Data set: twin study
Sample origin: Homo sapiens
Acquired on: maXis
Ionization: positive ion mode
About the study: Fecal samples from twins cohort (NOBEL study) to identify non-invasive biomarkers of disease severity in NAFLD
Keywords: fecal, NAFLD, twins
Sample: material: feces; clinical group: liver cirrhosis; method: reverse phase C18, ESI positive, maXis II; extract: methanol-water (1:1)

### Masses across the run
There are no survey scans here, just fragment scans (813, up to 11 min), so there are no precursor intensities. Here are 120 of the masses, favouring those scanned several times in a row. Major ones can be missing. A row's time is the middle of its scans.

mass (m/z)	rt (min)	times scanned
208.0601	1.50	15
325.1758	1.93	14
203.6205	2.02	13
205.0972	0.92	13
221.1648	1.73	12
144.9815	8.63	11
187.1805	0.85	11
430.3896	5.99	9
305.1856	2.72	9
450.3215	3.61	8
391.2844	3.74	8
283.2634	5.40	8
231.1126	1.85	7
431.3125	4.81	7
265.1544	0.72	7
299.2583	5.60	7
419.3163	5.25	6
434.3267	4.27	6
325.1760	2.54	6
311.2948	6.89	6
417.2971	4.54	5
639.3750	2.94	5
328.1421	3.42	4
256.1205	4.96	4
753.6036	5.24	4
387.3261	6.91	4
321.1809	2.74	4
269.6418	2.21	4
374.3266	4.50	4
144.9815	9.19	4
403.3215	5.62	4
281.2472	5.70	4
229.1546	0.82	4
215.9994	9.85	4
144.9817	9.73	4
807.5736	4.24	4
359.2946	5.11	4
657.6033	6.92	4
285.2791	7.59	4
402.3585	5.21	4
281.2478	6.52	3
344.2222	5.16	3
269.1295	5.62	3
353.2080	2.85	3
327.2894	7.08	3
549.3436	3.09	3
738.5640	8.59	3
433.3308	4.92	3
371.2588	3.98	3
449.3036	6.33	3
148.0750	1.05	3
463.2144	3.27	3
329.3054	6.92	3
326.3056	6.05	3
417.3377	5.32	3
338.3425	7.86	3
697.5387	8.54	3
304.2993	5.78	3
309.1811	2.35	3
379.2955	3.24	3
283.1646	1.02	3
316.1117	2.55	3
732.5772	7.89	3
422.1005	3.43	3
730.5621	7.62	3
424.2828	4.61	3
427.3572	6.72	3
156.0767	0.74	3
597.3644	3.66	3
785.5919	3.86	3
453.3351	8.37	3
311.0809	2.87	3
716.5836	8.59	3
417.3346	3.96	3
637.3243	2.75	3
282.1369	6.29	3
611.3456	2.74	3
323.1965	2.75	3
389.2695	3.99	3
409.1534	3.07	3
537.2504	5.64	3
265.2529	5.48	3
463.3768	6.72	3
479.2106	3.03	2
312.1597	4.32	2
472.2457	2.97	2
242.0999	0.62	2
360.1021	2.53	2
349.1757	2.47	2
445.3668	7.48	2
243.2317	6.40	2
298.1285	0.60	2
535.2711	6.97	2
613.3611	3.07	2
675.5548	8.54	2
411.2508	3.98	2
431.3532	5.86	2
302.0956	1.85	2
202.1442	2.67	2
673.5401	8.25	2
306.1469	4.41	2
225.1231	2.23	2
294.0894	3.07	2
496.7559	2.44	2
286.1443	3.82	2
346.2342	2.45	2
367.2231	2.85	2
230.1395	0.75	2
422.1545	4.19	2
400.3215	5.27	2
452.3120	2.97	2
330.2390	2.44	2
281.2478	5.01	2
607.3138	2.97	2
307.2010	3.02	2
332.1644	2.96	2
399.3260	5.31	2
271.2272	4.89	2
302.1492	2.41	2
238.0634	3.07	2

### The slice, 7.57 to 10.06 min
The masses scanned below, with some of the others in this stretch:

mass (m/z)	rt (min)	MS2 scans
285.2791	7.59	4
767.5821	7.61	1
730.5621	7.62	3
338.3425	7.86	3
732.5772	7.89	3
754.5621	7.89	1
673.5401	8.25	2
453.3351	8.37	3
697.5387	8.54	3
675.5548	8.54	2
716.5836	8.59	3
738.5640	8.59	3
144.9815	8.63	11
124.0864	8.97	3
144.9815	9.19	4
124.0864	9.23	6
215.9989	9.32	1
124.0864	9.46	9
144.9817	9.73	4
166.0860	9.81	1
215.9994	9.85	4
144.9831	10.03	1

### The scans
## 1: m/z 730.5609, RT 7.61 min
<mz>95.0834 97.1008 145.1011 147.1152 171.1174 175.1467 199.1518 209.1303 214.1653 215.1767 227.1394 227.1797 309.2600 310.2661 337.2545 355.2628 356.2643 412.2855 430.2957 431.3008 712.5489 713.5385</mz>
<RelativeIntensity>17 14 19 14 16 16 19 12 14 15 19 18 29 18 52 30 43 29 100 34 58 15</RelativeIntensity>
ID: Composition C44H76NO7+; not identified further. This scan alone may not settle the call.

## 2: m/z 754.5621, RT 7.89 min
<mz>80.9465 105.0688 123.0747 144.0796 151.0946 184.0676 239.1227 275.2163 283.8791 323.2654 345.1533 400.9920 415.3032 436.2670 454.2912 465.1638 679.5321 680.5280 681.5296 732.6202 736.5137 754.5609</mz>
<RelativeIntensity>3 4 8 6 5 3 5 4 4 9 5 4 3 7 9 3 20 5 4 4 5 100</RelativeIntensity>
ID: Best ion formula, uncertain: C44H77NNaO7+. Another ion of the same compound would help confirm this.

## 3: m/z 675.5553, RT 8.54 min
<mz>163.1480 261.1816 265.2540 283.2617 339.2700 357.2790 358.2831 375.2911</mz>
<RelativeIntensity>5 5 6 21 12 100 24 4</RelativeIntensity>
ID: Likely formula C42H74O6 ([M+H]+, ion C42H75O6+). Likely class: Steroids and steroid derivatives.
Assigned peaks: 163.1480 = C12H19+; 283.2617 = C18H35O2+; 357.2790 = C24H37O2+
Ranked candidates for C42H74O6 [M+H]+: CCCCCCC(O)CCCCCCCCCCC(=O)OC1CCC2(C)C(CCC3C2CC(O)C2(C)C(C(C)CCC(=O)O)CCC32)C1 (in silico) (8%); CCCCCCC(O)CCCCCCCCCCC(=O)OC1CCC2(C)C(C1)CC(O)C1C2CCC2(C)C(C(C)CCC(=O)O)CCC12 (in silico) (6%); something else (86%)

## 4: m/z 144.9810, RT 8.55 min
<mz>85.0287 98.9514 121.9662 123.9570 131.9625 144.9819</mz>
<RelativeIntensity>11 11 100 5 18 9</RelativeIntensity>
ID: Reads as inorganic or metal-containing ion.

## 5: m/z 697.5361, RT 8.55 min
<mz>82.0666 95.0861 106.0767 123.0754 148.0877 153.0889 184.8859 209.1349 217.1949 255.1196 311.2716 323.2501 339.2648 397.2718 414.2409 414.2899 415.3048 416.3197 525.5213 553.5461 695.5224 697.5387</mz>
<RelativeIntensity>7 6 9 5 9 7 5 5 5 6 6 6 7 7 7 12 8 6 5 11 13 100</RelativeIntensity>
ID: Appears at about the same time as scan 3, and together they fit one molecule, C42H74O6, as [M+H]+ there and [M+Na]+ here. That would make the ion C42H74NaO6+.

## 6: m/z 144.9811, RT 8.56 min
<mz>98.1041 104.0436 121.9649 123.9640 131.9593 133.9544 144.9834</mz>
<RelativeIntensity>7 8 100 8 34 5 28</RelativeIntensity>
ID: Reads as inorganic or metal-containing ion.

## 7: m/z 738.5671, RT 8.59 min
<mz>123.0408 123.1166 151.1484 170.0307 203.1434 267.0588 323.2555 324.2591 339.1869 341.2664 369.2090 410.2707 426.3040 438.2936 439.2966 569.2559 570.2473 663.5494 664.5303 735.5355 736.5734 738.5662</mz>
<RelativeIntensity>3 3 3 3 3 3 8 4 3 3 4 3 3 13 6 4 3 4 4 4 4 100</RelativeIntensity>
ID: Best ion formula, uncertain: C44H77NNaO6+. Another ion of the same compound would help confirm this.

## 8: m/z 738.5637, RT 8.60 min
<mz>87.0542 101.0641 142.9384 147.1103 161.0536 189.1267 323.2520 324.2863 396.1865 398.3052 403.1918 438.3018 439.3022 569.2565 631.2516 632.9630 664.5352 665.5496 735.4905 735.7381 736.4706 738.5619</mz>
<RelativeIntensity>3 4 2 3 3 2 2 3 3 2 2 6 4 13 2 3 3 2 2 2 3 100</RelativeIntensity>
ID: Best ion formula, uncertain: C44H77NNaO6+. Another ion of the same compound would help confirm this.

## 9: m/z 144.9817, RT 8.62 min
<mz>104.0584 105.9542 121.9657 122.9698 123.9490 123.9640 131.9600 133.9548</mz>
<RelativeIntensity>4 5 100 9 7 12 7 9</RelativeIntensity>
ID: Reads as inorganic or metal-containing ion.

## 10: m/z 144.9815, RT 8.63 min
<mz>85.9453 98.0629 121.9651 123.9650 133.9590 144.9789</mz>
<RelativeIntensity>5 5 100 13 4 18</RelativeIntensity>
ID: Reads as inorganic or metal-containing ion.

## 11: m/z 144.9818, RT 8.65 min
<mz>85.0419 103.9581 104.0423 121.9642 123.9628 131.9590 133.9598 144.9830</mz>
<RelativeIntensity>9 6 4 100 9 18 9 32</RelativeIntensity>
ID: Reads as inorganic or metal-containing ion.

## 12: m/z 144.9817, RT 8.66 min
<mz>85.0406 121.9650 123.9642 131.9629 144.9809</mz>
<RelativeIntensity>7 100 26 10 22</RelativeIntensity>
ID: Reads as inorganic or metal-containing ion.

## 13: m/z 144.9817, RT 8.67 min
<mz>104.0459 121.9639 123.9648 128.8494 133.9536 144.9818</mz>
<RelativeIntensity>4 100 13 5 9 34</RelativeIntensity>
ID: Composition C2H7ClO3P+; not identified further. This scan alone may not settle the call. Some main peaks are unassigned, so the spectrum may be mixed.

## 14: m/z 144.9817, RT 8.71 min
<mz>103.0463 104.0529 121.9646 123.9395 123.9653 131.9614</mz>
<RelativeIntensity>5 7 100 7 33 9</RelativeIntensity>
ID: Reads as inorganic or metal-containing ion.

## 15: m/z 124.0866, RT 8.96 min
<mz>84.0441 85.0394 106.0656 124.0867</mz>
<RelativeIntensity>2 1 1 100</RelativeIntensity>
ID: Best ion formula, uncertain: C6H10N3+.

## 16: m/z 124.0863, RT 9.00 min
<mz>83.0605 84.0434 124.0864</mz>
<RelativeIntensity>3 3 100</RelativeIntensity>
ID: Composition C6H10N3+; not identified further. Likely class: Diazines. This scan alone may not settle the call.
Assigned peaks: 83.0605 = C4H7N2+ loss of C2H3N; 124.0864 = C6H10N3+ precursor

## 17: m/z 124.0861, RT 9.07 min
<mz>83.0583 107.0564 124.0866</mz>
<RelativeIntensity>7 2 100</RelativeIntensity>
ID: Composition C6H10N3+; not identified further. This scan alone may not settle the call.

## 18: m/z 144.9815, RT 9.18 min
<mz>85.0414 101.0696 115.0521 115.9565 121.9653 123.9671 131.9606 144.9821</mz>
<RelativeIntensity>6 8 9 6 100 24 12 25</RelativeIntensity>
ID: Reads as inorganic or metal-containing ion.

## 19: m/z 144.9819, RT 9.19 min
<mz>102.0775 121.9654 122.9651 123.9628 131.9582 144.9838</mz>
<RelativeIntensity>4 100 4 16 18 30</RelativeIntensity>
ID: Reads as inorganic or metal-containing ion.

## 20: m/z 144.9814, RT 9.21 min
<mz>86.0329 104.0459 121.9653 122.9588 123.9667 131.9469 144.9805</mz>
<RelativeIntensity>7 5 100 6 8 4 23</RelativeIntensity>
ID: Likely formula C2H6ClO3P ([M+H]+, ion C2H7ClO3P+). Some main peaks are unassigned, so the spectrum may be mixed.

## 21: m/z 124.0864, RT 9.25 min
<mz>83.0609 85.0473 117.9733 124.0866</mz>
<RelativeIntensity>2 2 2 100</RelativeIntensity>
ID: Composition C6H10N3+; not identified further. This scan alone may not settle the call.

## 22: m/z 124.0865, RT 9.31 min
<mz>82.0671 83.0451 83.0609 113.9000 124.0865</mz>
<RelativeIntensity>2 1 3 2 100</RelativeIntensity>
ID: Best ion formula, uncertain: C6H10N3+.

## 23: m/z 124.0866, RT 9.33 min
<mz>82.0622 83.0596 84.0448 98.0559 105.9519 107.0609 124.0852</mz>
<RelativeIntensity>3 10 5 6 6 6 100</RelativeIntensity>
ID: Composition C6H10N3+; not identified further.

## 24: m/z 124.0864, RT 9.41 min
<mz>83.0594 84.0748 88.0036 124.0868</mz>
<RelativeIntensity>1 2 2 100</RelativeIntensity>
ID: Composition C6H10N3+; not identified further. This scan alone may not settle the call.

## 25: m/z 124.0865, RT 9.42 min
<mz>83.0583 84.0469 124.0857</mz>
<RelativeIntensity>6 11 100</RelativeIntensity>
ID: Composition C6H10N3+; not identified further. This scan alone may not settle the call.

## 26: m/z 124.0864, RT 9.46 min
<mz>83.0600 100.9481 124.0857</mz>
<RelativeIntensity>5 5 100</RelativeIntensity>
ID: Composition C6H10N3+; not identified further. This scan alone may not settle the call.
Assigned peaks: 83.0600 = C4H7N2+ loss of C2H3N; 124.0857 = C6H10N3+ precursor

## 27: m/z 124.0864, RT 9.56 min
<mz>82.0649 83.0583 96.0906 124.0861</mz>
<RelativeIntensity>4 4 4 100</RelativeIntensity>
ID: Composition C6H10N3+; not identified further. This scan alone may not settle the call.

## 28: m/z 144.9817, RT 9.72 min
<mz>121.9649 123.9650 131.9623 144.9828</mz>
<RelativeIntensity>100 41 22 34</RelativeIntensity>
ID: Reads as inorganic or metal-containing ion.

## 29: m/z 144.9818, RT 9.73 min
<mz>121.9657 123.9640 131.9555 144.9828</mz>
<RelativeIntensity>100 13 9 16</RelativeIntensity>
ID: Reads as inorganic or metal-containing ion.

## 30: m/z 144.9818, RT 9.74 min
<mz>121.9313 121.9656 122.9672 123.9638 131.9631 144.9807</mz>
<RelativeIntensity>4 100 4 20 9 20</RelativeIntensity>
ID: Reads as inorganic or metal-containing ion.

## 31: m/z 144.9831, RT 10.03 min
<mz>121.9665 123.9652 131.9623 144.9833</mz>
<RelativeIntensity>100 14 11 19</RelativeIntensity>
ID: Best ion formula, uncertain: C5H2N2NaS+. The call may need more than this one scan. Some main peaks are unassigned, so the spectrum may be mixed.

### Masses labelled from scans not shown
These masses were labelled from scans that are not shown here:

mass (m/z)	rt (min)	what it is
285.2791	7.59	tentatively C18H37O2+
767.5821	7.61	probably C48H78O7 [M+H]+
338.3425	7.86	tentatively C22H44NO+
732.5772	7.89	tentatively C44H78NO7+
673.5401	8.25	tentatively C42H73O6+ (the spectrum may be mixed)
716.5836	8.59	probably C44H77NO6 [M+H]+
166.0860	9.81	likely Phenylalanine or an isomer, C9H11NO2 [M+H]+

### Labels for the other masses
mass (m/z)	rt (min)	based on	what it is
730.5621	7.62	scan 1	probably C44H76NO7+
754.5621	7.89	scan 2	tentatively C44H77NNaO7+
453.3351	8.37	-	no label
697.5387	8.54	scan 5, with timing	probably [M+Na]+ of the molecule that gives 675.5548 (C42H74O6)
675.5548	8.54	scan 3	probably C42H74O6 [M+H]+
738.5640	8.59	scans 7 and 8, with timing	probably [M+Na]+ of the molecule that gives 716.5836 (C44H77NO6)
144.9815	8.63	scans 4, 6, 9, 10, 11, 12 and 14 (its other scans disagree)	probably an inorganic or metal-containing ion
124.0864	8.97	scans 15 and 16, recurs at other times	tentatively C6H10N3+ (perhaps background, or a peak's tail)
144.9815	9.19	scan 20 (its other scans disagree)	probably C2H6ClO3P [M+H]+ (the spectrum may be mixed)
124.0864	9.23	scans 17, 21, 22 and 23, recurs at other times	probably C6H10N3+ (perhaps background, or a peak's tail)
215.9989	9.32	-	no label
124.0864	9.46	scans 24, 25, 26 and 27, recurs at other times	probably C6H10N3+ (perhaps background, or a peak's tail)
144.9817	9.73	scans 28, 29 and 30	probably an inorganic or metal-containing ion
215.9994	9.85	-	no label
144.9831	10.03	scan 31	tentatively C5H2N2NaS+ (the spectrum may be mixed)

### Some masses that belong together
- At 8.54 min, 2 masses probably come from one molecule, C42H74O6: 675.5548 [M+H]+ and 697.5387 [M+Na]+.
- At 8.59 min, 2 masses probably come from one molecule, C44H77NO6: 716.5836 [M+H]+ and 738.5640 [M+Na]+.